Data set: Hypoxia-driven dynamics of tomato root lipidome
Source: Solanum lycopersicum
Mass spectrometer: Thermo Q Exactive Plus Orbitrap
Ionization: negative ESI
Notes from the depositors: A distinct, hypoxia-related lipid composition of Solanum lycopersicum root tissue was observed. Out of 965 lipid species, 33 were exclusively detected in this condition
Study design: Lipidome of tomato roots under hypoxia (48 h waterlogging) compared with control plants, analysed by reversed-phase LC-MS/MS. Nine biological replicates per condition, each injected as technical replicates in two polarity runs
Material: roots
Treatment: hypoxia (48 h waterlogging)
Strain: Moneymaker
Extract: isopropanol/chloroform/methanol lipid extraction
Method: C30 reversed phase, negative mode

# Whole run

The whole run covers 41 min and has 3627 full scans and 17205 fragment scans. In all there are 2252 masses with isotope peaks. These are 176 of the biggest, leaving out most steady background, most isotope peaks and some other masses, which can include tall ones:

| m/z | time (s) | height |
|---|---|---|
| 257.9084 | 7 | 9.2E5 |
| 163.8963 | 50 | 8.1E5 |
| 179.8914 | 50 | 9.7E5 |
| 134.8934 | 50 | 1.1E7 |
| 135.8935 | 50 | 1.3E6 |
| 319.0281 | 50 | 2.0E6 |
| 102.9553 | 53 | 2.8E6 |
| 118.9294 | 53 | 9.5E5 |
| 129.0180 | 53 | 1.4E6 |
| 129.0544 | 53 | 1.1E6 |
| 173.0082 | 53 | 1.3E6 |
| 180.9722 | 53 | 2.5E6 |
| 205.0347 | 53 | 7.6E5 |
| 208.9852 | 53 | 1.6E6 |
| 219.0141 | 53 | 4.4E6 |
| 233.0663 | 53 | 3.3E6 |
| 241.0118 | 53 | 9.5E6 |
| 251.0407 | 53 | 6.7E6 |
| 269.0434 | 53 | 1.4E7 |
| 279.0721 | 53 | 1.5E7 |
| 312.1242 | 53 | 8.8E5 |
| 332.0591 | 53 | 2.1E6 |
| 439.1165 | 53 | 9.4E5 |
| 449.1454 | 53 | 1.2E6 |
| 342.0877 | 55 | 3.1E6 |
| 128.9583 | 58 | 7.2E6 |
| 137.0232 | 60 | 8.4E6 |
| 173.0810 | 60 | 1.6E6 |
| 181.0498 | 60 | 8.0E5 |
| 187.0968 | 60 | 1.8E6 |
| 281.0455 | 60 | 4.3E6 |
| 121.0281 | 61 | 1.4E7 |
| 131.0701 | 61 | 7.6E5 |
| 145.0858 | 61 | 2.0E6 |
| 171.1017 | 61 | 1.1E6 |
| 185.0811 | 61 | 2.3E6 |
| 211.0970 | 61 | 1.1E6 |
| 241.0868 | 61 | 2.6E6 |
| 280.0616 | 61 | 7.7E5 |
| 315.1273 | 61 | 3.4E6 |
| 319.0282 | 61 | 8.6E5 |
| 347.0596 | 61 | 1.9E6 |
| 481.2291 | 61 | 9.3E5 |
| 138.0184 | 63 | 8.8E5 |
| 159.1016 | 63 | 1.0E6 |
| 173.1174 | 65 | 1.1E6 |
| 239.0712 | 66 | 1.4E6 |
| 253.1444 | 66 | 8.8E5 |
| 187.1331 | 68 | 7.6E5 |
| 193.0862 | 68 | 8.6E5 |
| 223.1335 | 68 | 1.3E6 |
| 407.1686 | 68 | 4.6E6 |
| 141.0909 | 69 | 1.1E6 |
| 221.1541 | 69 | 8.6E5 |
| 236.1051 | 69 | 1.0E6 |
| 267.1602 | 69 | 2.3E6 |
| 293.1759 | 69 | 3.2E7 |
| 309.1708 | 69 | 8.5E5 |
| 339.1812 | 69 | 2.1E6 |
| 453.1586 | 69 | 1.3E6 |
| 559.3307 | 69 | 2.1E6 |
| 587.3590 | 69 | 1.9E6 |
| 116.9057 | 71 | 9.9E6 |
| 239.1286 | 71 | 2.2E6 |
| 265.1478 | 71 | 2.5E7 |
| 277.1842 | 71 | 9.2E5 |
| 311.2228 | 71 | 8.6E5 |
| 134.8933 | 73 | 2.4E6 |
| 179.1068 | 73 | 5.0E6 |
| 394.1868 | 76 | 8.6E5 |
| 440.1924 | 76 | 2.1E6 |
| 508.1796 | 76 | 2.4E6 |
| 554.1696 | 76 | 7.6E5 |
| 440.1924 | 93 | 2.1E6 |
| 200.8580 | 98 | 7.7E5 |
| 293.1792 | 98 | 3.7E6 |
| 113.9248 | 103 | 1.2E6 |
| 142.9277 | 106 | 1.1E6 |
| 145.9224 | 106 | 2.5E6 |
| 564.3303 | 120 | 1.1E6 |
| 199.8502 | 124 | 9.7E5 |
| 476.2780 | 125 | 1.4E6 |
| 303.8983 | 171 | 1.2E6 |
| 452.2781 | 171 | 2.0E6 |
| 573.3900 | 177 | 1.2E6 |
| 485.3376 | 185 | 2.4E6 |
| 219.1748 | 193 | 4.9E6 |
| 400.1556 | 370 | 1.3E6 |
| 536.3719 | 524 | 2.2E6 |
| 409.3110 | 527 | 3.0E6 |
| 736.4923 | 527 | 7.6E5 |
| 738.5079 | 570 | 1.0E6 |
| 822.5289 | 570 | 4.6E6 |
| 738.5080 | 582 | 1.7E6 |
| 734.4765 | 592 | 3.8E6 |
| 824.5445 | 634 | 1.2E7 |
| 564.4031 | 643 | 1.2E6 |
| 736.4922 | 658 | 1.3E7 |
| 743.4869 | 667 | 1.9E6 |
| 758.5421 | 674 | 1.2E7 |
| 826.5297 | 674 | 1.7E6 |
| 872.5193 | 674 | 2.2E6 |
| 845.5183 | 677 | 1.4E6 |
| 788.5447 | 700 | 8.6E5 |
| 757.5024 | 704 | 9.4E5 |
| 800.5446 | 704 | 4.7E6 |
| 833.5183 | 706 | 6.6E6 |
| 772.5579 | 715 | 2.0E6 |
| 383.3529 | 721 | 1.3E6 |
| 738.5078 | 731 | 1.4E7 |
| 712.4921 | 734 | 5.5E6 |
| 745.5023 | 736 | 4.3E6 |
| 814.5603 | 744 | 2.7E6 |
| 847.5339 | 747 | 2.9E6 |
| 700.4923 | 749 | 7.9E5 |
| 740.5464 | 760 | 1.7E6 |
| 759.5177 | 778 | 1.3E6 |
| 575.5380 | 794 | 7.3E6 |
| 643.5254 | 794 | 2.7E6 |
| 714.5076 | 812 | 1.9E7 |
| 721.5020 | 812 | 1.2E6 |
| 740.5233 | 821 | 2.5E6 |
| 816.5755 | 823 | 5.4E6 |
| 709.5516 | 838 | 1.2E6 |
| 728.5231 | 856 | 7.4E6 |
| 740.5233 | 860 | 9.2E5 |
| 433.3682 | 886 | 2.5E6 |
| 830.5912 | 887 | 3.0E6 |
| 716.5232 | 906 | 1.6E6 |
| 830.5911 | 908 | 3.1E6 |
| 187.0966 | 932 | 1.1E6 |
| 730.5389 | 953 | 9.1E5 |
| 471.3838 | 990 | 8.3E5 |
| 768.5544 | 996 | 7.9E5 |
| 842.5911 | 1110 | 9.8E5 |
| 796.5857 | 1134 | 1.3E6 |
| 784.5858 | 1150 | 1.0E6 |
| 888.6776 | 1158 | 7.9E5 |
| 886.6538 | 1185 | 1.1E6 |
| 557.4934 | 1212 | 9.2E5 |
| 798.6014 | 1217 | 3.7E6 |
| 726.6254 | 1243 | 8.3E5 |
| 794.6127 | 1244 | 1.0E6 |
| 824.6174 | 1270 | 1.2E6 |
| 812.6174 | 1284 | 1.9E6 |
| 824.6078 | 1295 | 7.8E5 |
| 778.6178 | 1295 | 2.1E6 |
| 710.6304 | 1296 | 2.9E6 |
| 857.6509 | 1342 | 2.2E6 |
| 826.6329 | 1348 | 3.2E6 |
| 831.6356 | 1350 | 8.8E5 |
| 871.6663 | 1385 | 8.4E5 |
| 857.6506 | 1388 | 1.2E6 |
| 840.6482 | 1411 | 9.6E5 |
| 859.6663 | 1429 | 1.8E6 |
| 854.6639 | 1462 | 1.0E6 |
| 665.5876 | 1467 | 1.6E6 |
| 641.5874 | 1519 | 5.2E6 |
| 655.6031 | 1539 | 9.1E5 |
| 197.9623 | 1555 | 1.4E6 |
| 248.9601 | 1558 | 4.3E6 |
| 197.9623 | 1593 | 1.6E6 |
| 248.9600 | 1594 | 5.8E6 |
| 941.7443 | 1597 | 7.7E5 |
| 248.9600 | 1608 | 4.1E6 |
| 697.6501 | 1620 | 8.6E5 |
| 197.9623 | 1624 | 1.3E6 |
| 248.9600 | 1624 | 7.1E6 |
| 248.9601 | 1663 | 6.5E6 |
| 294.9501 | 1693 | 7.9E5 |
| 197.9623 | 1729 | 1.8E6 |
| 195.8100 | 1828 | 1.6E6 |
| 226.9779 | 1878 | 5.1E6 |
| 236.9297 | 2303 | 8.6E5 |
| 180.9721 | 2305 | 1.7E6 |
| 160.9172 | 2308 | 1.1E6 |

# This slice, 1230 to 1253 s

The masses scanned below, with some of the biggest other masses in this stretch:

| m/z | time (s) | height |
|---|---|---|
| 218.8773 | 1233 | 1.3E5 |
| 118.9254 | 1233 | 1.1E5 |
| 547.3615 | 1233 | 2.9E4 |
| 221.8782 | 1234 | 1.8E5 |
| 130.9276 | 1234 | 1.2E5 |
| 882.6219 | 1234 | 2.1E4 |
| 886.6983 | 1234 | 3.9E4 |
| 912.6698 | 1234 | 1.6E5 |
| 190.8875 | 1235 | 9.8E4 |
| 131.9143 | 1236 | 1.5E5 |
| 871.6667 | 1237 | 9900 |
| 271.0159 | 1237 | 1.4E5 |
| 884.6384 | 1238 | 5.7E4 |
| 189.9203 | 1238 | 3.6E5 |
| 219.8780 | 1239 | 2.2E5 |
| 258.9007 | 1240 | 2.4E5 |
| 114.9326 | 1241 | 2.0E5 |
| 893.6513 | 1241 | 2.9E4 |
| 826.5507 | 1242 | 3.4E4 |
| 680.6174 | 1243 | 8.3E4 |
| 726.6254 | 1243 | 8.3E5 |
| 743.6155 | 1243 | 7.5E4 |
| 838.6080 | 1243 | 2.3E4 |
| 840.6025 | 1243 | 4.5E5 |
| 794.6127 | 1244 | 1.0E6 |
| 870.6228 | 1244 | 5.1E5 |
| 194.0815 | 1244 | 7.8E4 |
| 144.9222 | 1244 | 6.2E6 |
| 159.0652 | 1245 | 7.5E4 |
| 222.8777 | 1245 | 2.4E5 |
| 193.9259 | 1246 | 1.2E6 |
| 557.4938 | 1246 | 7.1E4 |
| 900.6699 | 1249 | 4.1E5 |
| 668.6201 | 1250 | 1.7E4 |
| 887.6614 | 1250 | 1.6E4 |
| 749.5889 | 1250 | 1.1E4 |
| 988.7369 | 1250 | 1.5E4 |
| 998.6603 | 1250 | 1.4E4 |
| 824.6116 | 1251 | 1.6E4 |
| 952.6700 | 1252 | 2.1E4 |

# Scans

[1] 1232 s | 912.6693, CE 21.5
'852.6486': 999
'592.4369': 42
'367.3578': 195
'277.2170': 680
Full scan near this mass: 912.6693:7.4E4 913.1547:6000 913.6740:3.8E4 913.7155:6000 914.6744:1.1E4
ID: C51H95NO10P-; most likely C50H94NO8P as [M+HCOO]-. No structure assigned. Confidence 1.00.
Peak formulas, by exact mass: 277.2170: C18H29O2- | 367.3578: C24H47O2- | 852.6486: C49H91NO8P- (loss of C2H4O2)

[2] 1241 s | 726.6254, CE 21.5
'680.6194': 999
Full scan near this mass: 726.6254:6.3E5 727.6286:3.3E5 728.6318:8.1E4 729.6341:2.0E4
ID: The ion is C43H84NO7-. Confidence 1.00. Class: Sphingolipids.
Peak formulas, by exact mass: 680.6194: C42H82NO5- (loss of CH2O2)

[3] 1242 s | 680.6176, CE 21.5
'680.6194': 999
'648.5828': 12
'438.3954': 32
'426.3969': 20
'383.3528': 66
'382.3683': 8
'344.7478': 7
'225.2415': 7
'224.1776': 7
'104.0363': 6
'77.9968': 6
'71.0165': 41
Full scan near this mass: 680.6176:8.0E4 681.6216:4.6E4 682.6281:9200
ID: Comes out with scan 2, and the two masses fit one molecule, C42H83NO5, as [M+HCOO]- there and [M-H]- here. That would make the ion C42H82NO5-.
Peak formulas, by exact mass: 382.3683: C24H48NO2- | 383.3528: C24H47O3- | 438.3954: C27H52NO3- | 680.6194: C42H82NO5- precursor

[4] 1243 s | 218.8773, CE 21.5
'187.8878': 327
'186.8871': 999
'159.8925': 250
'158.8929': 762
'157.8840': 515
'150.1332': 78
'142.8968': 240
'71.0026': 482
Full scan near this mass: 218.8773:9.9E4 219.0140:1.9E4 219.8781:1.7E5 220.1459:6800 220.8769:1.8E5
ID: Reads as inorganic or metal-containing ion. Confidence 0.80.

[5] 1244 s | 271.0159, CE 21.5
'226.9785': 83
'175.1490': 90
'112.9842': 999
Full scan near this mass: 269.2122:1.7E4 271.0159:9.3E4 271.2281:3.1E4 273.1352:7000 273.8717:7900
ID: Reads as inorganic or metal-containing ion. This scan alone may not settle the call. Confidence 0.78.

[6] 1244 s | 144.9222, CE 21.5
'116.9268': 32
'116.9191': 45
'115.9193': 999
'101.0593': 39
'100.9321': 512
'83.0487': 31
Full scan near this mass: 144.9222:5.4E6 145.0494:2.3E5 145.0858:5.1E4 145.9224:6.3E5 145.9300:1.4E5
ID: Reads as inorganic or metal-containing ion. Confidence 0.80.

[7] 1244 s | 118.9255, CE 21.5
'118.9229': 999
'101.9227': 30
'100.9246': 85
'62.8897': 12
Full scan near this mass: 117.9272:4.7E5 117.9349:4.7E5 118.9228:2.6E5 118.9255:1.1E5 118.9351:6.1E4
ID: Reads as inorganic or metal-containing ion. This scan alone may not settle the call. Confidence 0.78.

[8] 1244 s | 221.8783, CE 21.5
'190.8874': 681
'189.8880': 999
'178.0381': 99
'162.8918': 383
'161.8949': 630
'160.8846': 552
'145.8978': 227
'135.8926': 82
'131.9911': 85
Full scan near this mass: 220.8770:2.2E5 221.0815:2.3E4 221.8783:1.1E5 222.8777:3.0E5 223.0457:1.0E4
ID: Reads as inorganic or metal-containing ion. Confidence 0.80.

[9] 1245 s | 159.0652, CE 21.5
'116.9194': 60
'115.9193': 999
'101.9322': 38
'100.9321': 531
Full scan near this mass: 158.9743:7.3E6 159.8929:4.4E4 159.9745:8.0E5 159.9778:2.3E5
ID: Reads as inorganic or metal-containing ion. Confidence 0.80. The spectrum may be mixed.

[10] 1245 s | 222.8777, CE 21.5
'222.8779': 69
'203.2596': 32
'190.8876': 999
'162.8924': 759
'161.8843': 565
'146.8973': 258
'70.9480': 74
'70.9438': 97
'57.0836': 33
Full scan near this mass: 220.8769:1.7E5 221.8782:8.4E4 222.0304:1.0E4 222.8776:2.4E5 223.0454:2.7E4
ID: Reads as inorganic or metal-containing ion. Confidence 0.80.

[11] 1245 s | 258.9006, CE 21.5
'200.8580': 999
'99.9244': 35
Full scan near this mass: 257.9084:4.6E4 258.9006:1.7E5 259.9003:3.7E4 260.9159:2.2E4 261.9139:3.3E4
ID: Reads as inorganic or metal-containing ion. This scan alone may not settle the call. Confidence 0.78.

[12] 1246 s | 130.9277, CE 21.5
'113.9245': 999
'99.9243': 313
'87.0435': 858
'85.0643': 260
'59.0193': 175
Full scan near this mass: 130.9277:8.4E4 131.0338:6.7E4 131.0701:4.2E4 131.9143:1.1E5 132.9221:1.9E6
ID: Reads as inorganic or metal-containing ion. Confidence 0.80. The spectrum may be mixed.

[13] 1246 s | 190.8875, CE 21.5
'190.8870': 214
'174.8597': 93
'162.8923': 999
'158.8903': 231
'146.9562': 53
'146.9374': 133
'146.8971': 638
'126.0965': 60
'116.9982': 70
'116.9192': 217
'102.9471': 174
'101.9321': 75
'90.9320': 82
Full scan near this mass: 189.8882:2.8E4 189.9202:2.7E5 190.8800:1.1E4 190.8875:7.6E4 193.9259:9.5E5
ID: Reads as inorganic or metal-containing ion. Confidence 0.80. The spectrum may be mixed.

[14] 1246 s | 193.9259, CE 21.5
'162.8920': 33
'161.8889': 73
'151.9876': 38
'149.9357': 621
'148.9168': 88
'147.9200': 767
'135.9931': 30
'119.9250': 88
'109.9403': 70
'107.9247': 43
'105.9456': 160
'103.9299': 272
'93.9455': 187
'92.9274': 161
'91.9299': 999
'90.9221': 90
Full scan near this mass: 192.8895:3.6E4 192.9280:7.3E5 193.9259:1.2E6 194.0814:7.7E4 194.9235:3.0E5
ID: Reads as inorganic or metal-containing ion. Confidence 0.80.

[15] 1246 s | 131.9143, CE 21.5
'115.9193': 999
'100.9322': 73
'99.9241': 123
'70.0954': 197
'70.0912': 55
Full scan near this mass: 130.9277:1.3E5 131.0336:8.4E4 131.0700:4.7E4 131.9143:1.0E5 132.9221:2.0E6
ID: Reads as inorganic or metal-containing ion. This scan alone may not settle the call. Confidence 0.78.

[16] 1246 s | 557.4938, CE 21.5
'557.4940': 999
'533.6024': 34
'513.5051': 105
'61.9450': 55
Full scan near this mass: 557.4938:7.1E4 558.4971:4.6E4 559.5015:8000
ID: Ion formula probably C37H65O3-.

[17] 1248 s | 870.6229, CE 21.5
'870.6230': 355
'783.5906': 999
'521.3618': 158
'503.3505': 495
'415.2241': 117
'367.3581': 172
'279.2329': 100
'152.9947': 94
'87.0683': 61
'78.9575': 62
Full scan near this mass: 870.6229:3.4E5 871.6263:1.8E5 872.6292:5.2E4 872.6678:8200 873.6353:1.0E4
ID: C48H89NO10P-; most likely C48H90NO10P as [M-H]-. No structure assigned. Confidence 0.99. Class: Glycerophospholipids.
Peak formulas, by exact mass: 152.9947: C3H6O5P- | 279.2329: C18H31O2- | 367.3581: C24H47O2- | 415.2241: C21H36O6P- | 503.3505: C27H52O6P- | 521.3618: C27H54O7P- | 783.5906: C45H84O8P- (loss of C3H5NO2) | 870.6230: C48H89NO10P- precursor

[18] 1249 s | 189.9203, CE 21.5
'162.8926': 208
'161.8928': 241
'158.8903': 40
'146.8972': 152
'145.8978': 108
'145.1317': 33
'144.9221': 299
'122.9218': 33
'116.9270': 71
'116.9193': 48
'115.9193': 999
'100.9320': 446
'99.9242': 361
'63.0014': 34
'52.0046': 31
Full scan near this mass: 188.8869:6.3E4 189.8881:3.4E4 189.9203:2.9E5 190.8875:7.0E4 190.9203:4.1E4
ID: Reads as inorganic or metal-containing ion. Confidence 0.80.

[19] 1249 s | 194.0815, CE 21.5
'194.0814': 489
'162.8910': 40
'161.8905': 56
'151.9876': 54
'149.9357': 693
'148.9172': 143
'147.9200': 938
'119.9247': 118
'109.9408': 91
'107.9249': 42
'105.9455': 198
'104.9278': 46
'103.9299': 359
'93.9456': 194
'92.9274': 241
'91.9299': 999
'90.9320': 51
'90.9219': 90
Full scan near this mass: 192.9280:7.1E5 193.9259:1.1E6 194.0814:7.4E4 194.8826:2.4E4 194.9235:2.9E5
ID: Reads as inorganic or metal-containing ion. Confidence 0.80. The spectrum may be mixed.

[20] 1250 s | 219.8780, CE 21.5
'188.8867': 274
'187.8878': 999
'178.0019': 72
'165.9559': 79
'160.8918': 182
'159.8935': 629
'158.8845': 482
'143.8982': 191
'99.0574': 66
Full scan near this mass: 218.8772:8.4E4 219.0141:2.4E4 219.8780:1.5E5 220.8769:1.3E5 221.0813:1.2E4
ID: Reads as inorganic or metal-containing ion. Confidence 0.80.

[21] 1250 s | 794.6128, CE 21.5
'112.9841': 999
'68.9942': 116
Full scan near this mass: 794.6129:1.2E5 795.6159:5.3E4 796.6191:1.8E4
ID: Comes out with scan 3, and together they fit one molecule, C42H83NO5, as [M-H]- there and [M+CF3COO]- here. Going by this scan only: Ion formula probably C44H85NNaO9-. This ion alone may not settle the call.

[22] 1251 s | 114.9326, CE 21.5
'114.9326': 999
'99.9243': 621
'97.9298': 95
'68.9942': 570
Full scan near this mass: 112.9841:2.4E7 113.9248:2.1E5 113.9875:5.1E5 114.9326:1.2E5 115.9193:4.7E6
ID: Reads as inorganic or metal-containing ion. This scan alone may not settle the call. Confidence 0.78. The spectrum may be mixed.

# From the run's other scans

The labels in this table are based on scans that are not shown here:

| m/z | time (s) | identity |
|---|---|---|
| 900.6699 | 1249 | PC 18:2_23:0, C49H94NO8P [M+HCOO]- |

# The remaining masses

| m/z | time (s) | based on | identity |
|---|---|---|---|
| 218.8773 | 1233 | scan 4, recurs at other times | probably an inorganic or metal-containing ion (perhaps background, or a peak's tail) |
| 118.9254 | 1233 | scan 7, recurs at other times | probably an inorganic or metal-containing ion (perhaps background, or a peak's tail) |
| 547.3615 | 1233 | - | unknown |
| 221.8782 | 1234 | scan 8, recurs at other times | probably an inorganic or metal-containing ion (perhaps background, or a peak's tail) |
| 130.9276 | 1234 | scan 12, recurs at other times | probably an inorganic or metal-containing ion (perhaps background, or a peak's tail) |
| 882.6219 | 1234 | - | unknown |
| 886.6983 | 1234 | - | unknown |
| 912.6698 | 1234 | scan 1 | probably C50H94NO8P [M+HCOO]- |
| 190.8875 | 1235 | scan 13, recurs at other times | probably an inorganic or metal-containing ion (perhaps background, or a peak's tail) |
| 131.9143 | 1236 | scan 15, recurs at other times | probably an inorganic or metal-containing ion (perhaps background, or a peak's tail) |
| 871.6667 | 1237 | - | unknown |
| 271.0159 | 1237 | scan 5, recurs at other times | probably an inorganic or metal-containing ion (perhaps background, or a peak's tail) |
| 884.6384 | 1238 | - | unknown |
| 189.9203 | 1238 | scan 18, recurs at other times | probably an inorganic or metal-containing ion (perhaps background, or a peak's tail) |
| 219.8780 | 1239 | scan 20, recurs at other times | probably an inorganic or metal-containing ion (perhaps background, or a peak's tail) |
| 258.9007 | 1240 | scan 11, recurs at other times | probably an inorganic or metal-containing ion (perhaps background, or a peak's tail) |
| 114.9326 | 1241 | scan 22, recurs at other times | probably an inorganic or metal-containing ion (perhaps background, or a peak's tail) |
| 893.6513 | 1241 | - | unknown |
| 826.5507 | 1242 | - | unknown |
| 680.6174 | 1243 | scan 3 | probably C42H83NO5 [M-H]- |
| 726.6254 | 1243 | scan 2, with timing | probably [M+HCOO]- of the molecule that gives 680.6174 (C42H83NO5) |
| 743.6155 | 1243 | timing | probably [M+NO3]- of the molecule that gives 680.6174 (C42H83NO5) |
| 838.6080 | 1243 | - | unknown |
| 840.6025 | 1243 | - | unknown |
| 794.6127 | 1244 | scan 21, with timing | tentatively C44H85NNaO9-, though it may just be [M+CF3COO]- of the molecule that gives 680.6174 (C42H83NO5) |
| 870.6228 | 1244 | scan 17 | probably C48H90NO10P [M-H]- |
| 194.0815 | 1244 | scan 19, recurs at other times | probably an inorganic or metal-containing ion (perhaps background, or a peak's tail) |
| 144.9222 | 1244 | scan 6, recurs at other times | probably an inorganic or metal-containing ion (perhaps background, or a peak's tail) |
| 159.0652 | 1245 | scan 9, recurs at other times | probably an inorganic or metal-containing ion (perhaps background, or a peak's tail) |
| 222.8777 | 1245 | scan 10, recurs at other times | probably an inorganic or metal-containing ion (perhaps background, or a peak's tail) |
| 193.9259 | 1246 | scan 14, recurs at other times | probably an inorganic or metal-containing ion (perhaps background, or a peak's tail) |
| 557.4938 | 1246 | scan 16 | tentatively C37H65O3- |
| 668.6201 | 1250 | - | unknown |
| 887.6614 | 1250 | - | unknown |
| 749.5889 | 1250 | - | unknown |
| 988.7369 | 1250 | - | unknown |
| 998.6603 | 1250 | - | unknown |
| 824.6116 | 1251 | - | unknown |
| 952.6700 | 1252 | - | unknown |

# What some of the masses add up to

- At 1243 s, 3 masses probably come from one molecule, C42H83NO5: 680.6174 [M-H]-, 726.6254 [M+HCOO]- and 743.6155 [M+NO3]-.